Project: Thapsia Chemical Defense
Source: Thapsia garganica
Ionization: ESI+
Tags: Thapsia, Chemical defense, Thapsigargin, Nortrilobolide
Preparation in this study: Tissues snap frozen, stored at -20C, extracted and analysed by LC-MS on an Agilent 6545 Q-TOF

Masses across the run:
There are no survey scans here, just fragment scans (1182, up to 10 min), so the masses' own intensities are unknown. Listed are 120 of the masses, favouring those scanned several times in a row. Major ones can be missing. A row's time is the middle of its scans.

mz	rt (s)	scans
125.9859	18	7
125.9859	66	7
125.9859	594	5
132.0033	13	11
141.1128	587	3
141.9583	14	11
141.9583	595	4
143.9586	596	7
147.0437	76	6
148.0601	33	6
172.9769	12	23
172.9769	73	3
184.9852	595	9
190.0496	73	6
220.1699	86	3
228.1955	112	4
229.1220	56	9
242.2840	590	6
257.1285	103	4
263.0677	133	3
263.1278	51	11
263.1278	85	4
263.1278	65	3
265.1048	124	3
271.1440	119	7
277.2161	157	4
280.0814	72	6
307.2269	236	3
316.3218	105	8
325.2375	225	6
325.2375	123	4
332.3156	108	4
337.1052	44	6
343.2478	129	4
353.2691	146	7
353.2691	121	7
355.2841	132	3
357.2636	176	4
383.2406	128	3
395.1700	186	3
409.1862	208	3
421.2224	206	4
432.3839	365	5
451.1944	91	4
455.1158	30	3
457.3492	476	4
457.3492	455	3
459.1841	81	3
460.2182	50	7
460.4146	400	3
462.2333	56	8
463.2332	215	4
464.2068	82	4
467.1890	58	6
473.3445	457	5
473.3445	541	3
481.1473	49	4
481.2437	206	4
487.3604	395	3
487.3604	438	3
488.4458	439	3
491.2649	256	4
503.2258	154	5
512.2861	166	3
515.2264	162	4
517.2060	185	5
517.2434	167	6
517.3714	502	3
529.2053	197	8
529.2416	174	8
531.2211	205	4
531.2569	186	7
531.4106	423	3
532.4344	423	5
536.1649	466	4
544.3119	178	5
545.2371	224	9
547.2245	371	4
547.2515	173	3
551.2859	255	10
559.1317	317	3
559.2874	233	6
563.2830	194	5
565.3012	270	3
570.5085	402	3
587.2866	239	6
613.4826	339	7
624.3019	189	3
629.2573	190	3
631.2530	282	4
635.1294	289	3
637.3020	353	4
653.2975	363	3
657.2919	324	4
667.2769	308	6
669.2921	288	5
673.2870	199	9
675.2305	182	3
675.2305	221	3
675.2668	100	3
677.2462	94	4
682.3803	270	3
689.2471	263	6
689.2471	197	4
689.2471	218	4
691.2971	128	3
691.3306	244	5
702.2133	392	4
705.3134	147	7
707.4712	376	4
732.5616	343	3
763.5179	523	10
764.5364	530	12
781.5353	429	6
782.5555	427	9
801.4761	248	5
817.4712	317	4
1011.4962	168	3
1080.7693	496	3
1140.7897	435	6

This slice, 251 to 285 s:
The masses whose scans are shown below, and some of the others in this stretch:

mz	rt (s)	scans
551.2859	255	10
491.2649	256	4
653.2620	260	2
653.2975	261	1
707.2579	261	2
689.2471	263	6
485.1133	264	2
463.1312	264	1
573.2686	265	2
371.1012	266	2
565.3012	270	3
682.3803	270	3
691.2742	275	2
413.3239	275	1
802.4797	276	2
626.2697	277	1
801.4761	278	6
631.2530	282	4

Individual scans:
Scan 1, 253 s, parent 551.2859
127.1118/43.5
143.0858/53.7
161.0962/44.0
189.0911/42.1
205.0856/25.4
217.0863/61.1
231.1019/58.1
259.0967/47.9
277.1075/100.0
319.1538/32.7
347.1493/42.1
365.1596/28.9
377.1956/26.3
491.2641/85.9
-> Tentative composition C29H43O10+. Estimated probability 0.78.
Assigned peaks:
- 127.1118 C8H15O+
- 143.0858 C11H11+
- 161.0962 C11H13O+
- 189.0911 C12H13O2+
- 205.0856 C12H13O3+
- 217.0863 C13H13O3+
- 231.1019 C14H15O3+
- 259.0967 C15H15O4+
- 277.1075 C15H17O5+
- 319.1538 C18H23O5+
- 347.1493 C19H23O6+
- 365.1596 C19H25O7+
- 377.1956 C21H29O6+
- 491.2641 C27H39O8+ (C2H4O2 lost)

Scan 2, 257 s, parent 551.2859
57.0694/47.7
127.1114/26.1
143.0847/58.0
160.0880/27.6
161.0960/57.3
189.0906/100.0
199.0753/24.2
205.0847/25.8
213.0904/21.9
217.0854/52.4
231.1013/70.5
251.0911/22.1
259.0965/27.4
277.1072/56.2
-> C29H43O10+; most likely C29H42O10 as [M+H]+. No structure assigned. Estimated probability 0.81.
Candidates for C29H44O11 [M+H-H2O]+, with the chance of each:
- CCCCCCCC(=O)OC1C(O)C(C)=C2C1C(C)(OC(C)=O)CC(OC(=O)CCC)C1(O)C2OC(=O)C1(C)O: 11%
- other: 89%
Assigned peaks:
- 57.0694 C4H9+
- 127.1114 C8H15O+
- 143.0847 C11H11+
- 160.0880 C11H12O+•
- 161.0960 C11H13O+
- 189.0906 C12H13O2+
- 199.0753 C13H11O2+
- 205.0847 C12H13O3+
- 213.0904 C14H13O2+
- 217.0854 C13H13O3+
- 231.1013 C14H15O3+
- 251.0911 C13H15O5+
- 259.0965 C15H15O4+
- 277.1072 C15H17O5+

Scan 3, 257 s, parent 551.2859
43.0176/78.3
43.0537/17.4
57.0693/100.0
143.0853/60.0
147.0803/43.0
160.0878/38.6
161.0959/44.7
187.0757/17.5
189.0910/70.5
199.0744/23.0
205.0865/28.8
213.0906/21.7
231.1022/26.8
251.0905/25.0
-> Tentative composition C29H43O10+. Estimated probability 0.81.
Assigned peaks:
- 43.0176 C2H3O+
- 43.0537 C3H7+
- 57.0693 C4H9+
- 143.0853 C11H11+
- 147.0803 C10H11O+
- 160.0878 C11H12O+•
- 161.0959 C11H13O+
- 187.0757 C12H11O2+
- 189.0910 C12H13O2+
- 199.0744 C13H11O2+
- 205.0865 C12H13O3+
- 213.0906 C14H13O2+
- 231.1022 C14H15O3+
- 251.0905 C13H15O5+

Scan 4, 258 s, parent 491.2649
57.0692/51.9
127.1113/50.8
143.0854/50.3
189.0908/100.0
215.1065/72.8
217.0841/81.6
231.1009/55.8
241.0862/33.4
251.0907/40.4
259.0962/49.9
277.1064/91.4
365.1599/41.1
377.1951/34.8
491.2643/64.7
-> C27H39O8+; most likely C27H38O8 as [M+H]+. No structure assigned. Estimated probability 0.75.
Assigned peaks:
- 57.0692 C4H9+
- 127.1113 C8H15O+
- 143.0854 C11H11+
- 189.0908 C12H13O2+
- 215.1065 C14H15O2+
- 217.0841 C13H13O3+
- 231.1009 C14H15O3+
- 241.0862 C15H13O3+
- 251.0907 C13H15O5+
- 259.0962 C15H15O4+
- 277.1064 C15H17O5+
- 365.1599 C19H25O7+
- 377.1951 C21H29O6+
- 491.2643 C27H39O8+ (precursor)

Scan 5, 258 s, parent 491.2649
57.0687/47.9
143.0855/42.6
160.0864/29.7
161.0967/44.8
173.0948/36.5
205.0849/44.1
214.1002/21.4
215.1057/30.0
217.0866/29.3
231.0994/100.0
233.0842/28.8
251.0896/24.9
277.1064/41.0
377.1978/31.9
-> C27H39O8+; most likely C27H38O8 as [M+H]+. No structure assigned. A better scan would help confirm this. Estimated probability 0.75.
Assigned peaks:
- 57.0687 C4H9+
- 143.0855 C11H11+
- 160.0864 C11H12O+•
- 173.0948 C12H13O+
- 205.0849 C12H13O3+
- 215.1057 C14H15O2+
- 217.0866 C13H13O3+
- 231.0994 C14H15O3+
- 251.0896 C13H15O5+
- 277.1064 C15H17O5+

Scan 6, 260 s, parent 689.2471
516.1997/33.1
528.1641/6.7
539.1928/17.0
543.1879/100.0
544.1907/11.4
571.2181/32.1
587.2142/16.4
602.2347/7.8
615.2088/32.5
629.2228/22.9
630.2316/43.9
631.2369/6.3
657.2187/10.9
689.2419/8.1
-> Neutral losses: CH4O to 657.2187, C2H4O2 to 629.2228, C6H10O4 to 543.1879. Tentative formulas, best first: C38H38N2NaO9+, score 0.14.

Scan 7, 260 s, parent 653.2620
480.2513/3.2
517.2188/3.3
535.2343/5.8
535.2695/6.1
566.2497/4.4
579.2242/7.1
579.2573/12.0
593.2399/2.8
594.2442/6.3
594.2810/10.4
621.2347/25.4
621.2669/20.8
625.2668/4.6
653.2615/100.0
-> Neutral losses: CO to 625.2668, CH4O to 621.2347, C2H4O2 to 593.2399, C2H2O3 to 579.2573.

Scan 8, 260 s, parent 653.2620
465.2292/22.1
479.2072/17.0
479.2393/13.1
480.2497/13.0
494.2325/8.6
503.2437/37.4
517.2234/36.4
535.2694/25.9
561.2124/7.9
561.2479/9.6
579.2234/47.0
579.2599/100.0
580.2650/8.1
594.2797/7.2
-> Neutral losses: C2H2O3 to 579.2599. Tentative formulas, best first: C35H41O12+, score 0.12.

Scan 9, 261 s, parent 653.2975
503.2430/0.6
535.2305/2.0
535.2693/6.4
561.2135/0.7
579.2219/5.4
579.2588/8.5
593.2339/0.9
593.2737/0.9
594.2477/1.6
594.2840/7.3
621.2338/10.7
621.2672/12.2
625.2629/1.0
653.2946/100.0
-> C37H41N4O7+; most likely C37H40N4O7 as [M+H]+. No structure assigned. Estimated probability 0.85. Class: Tetrapyrroles and derivatives.
Assigned peaks:
- 535.2305 C32H31N4O4+
- 579.2219 C33H31N4O6+ (C4H10O lost)
- 579.2588 C34H35N4O5+ (C3H6O2 lost)
- 593.2339 C34H33N4O6+ (C3H8O lost)
- 593.2737 C35H37N4O5+ (C2H4O2 lost)
- 594.2477 C36H36NO7+ (CH5N3 lost)
- 621.2672 C36H37N4O6+ (CH4O lost)
- 625.2629 C35H37N4O7+ (C2H4 lost)
- 653.2946 C37H41N4O7+ (precursor)

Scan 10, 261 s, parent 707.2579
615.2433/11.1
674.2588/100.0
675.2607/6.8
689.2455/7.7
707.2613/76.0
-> Tentative formulas, best first: C38H40N2NaO10+, score 0.41.

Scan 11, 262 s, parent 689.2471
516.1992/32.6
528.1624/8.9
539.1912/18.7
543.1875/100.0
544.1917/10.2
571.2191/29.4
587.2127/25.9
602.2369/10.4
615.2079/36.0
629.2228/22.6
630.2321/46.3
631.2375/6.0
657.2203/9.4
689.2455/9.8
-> Neutral losses: C2H4O2 to 629.2228, C6H10O4 to 543.1875. Tentative formulas, best first: C38H38N2NaO9+, score 0.17.

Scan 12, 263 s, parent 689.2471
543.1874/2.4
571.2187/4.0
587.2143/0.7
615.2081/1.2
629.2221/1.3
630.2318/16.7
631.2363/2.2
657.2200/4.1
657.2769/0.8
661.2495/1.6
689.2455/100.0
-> Neutral losses: CH4O to 657.2200, C6H10O4 to 543.1874. Tentative formulas, best first: C38H38N2NaO9+, score 0.42.

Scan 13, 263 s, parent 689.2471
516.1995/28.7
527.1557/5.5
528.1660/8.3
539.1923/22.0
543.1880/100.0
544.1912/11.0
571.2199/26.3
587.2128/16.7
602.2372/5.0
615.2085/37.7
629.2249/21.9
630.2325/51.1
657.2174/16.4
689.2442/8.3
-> Neutral losses: CH4O to 657.2174, C2H4O2 to 629.2249, C6H10O4 to 543.1880. Tentative formulas, best first: C38H38N2NaO9+, score 0.15.

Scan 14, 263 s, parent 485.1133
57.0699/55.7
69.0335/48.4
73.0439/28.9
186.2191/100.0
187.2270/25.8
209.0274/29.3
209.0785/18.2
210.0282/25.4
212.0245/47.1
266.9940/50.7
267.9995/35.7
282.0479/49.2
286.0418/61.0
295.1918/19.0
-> Tentative composition C23H21F3N2NaO3S+. Another ion of the same compound would help confirm this. Estimated probability 0.73.
Assigned peaks:
- 57.0699 C4H9+
- 69.0335 C4H5O+
- 73.0439 C4H6F+
- 282.0479 C15H8F3NNa+

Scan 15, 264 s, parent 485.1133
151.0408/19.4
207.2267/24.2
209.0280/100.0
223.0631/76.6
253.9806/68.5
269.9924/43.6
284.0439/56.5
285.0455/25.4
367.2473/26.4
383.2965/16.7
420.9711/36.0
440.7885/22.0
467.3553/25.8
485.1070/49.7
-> Tentative composition C23H21F3N2NaO3S+. Another ion of the same compound would help confirm this. Estimated probability 0.74.
Assigned peaks:
- 209.0280 C8H5F3N2Na+
- 485.1070 C23H21F3N2NaO3S+ (precursor)

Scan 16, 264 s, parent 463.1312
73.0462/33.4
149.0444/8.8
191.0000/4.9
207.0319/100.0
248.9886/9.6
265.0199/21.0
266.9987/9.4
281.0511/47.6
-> Likely siloxane background ion. Estimated probability 0.95.

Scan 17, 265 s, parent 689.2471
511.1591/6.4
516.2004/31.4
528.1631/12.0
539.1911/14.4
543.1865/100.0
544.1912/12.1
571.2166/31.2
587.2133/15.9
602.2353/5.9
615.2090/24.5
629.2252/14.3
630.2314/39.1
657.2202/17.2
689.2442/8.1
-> Neutral losses: CH4O to 657.2202, C2H4O2 to 629.2252, C6H10O4 to 543.1865. Tentative formulas, best first: C38H38N2NaO9+, score 0.16.

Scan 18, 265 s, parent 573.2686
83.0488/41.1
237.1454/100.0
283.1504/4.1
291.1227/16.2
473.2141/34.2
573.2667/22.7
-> [M+Na]+ of C29H42O10, probably Neohelmanthicin B, CC=C(C)C(=O)OC(c1cc(OC)c2c(c1)OCO2)C(C)OC(=O)C(C)(O)C(C)OC(=O)CCCCCCC. Estimated probability 0.71. Class: Benzodioxoles.
Candidates for C29H42O10 [M+Na]+, with the chance of each:
- Neohelmanthicin B, CC=C(C)C(=O)OC(c1cc(OC)c2c(c1)OCO2)C(C)OC(=O)C(C)(O)C(C)OC(=O)CCCCCCC: 71%
- other: 29%
Assigned peaks:
- 83.0488 C5H7O+ (piece *C(=O)C(C)=CC)
- 237.1454 C12H22NaO3+
- 283.1504 C13H24NaO5+
- 291.1227 C16H19O5+ (piece *C(C)C(OC(=O)C(C)=CC)c1cc(OC)c2c(c1)OCO2)
- 573.2667 C29H42NaO10+ (precursor)

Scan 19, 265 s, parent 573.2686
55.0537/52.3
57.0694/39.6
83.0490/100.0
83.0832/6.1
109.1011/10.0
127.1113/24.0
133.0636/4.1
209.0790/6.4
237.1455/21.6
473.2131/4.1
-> [M+Na]+ of C29H42O10, probably Neohelmanthicin B, CC=C(C)C(=O)OC(c1cc(OC)c2c(c1)OCO2)C(C)OC(=O)C(C)(O)C(C)OC(=O)CCCCCCC. Estimated probability 0.77.
Candidates for C29H42O10 [M+Na]+, with the chance of each:
- Neohelmanthicin B, CC=C(C)C(=O)OC(c1cc(OC)c2c(c1)OCO2)C(C)OC(=O)C(C)(O)C(C)OC(=O)CCCCCCC: 77%
- other: 23%
Assigned peaks:
- 55.0537 C4H7+
- 57.0694 C4H9+
- 83.0490 C5H7O+ (piece *C(=O)C(C)=CC)
- 109.1011 C8H13+
- 127.1113 C8H15O+ (piece *C(=O)CCCCCCC)
- 133.0636 C9H9O+
- 237.1455 C12H22NaO3+

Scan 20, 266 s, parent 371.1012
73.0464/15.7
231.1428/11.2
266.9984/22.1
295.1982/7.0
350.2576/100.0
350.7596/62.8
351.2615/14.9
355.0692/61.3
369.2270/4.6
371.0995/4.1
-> Likely siloxane background ion. Estimated probability 0.95.

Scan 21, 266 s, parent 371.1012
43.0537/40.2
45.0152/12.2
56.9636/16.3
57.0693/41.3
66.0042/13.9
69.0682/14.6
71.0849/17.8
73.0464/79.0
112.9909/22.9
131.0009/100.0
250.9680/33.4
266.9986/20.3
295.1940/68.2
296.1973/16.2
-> Likely metal adduct ion. Estimated probability 0.90.

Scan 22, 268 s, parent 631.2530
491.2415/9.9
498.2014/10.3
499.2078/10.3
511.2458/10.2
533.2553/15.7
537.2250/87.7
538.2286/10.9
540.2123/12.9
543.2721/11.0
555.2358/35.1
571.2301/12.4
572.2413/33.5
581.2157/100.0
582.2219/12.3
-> Neutral losses: C2H4O2 to 571.2301, C5H8O4 to 499.2078.

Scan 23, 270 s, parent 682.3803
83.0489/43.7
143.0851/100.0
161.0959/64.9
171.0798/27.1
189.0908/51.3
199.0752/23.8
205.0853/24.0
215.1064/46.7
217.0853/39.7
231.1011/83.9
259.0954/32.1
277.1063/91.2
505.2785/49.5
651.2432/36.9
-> [M+NH4]+ of C35H52O12; a weak lead is CC=C(C)C(=O)OC1C(C)=C2C(C1OC(=O)CCCCCCC)C(C)(OC(C)=O)CC(OC(=O)C(C)CC)C1(O)C2OC(=O)C1(C)O or something close to it. Estimated probability 0.50. Class: Carboxylic acids and derivatives.
Candidates for C35H52O12 [M+NH4]+, with the chance of each:
- CC=C(C)C(=O)OC1C(C)=C2C(C1OC(=O)CCCCCCC)C(C)(OC(C)=O)CC(OC(=O)C(C)CC)C1(O)C2OC(=O)C1(C)O: 6%
- CC=C(C)C(=O)OC1C(C)=C2C(C1OC(=O)CCCC(C)CC)C(C)(OC(C)=O)CC(OC(=O)C(C)CC)C1(O)C2OC(=O)C1(C)O: 5%
- other: 89%
Assigned peaks:
- 83.0489 C5H7O+
- 143.0851 C11H11+
- 161.0959 C11H13O+
- 171.0798 C12H11O+
- 189.0908 C12H13O2+
- 199.0752 C13H11O2+
- 205.0853 C12H13O3+
- 215.1064 C14H15O2+
- 217.0853 C13H13O3+
- 231.1011 C14H15O3+
- 259.0954 C15H15O4+
- 277.1063 C15H17O5+
- 505.2785 C28H41O8+

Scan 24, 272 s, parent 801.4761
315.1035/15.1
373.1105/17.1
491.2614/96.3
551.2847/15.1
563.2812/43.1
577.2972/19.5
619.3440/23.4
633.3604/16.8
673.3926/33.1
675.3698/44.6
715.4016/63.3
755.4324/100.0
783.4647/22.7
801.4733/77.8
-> Neutral losses: H2O to 783.4647, C2H6O to 755.4324.

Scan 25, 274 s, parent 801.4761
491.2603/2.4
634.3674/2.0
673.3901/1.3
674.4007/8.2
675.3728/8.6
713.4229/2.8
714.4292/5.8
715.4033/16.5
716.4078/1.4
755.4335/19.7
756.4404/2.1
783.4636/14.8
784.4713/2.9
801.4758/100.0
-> Neutral losses: H2O to 783.4636, C2H6O to 755.4335.

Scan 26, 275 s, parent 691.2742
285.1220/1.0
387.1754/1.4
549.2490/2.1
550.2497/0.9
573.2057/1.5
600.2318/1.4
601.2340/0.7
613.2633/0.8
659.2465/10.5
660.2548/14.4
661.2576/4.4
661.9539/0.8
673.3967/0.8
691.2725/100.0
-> C37H40N4NaO8+; most likely C37H40N4O8 as [M+Na]+. No structure assigned. Another ion of the same compound would help confirm this. Estimated probability 0.75.
Assigned peaks:
- 601.2340 C37H33N2O6+
- 659.2465 C36H36N4NaO7+ (CH4O lost)
- 660.2548 C36H37N4NaO7+•
- 691.2725 C37H40N4NaO8+ (precursor)

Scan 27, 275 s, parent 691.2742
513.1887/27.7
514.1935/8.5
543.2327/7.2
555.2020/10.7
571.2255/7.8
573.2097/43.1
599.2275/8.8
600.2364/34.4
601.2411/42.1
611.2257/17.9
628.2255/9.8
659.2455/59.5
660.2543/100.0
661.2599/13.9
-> C37H40N4NaO8+; most likely C37H40N4O8 as [M+Na]+. No structure assigned. Another ion of the same compound would help confirm this. Estimated probability 0.75.
Assigned peaks:
- 600.2364 C36H35NNaO6+ (CH5N3O2 lost)
- 659.2455 C36H36N4NaO7+ (CH4O lost)
- 660.2543 C36H37N4NaO7+•

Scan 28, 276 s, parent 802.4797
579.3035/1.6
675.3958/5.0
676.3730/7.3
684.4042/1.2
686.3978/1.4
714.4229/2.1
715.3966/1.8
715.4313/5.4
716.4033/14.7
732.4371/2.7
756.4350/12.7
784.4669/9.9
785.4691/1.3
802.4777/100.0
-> Neutral losses: H2O to 784.4669, C2H6O to 756.4350.

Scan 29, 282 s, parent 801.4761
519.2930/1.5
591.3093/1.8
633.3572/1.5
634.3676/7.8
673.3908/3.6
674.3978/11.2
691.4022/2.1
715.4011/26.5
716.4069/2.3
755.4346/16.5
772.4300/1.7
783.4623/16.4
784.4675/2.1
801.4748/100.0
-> Neutral losses: H2O to 783.4623, C2H6O to 755.4346.

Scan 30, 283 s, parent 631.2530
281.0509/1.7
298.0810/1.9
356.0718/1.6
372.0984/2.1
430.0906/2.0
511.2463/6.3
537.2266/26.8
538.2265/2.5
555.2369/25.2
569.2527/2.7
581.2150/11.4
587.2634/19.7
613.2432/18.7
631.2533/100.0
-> Neutral losses: H2O to 613.2432, CO2 to 587.2634. Tentative formulas, best first: C28H43N2O12S+, score 0.31.

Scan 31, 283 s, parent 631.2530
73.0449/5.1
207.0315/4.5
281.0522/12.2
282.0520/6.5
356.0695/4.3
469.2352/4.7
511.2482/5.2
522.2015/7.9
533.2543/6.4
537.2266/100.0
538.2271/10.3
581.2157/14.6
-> Tentative formulas, best first: C28H43N2O12S+, score 0.09.

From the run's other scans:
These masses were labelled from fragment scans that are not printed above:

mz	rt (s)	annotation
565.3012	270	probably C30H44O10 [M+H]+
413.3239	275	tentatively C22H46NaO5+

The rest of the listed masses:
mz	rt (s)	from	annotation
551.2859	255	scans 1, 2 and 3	probably C29H42O10 [M+H]+
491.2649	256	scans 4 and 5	probably C27H38O8 [M+H]+
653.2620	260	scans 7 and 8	unassigned
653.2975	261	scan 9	probably C37H40N4O7 [M+H]+
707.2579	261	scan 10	unassigned
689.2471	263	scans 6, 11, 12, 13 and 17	unassigned
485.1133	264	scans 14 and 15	tentatively C23H21F3N2NaO3S+
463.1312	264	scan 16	probably a siloxane background ion
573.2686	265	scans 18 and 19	likely Neohelmanthicin B, C29H42O10 [M+Na]+
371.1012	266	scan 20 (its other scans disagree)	probably a siloxane background ion
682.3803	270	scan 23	tentatively CC=C(C)C(=O)OC1C(C)=C2C(C1OC(=O)CCCCCCC)C(C)(OC(C)=O)CC(OC(=O)C(C)CC)C1(O)C2OC(=O)C1(C)O or an isomer, C35H52O12 [M+NH4]+
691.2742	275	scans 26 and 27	probably C37H40N4O8 [M+Na]+
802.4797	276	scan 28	unassigned
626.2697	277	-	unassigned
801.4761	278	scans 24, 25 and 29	unassigned
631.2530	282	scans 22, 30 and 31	unassigned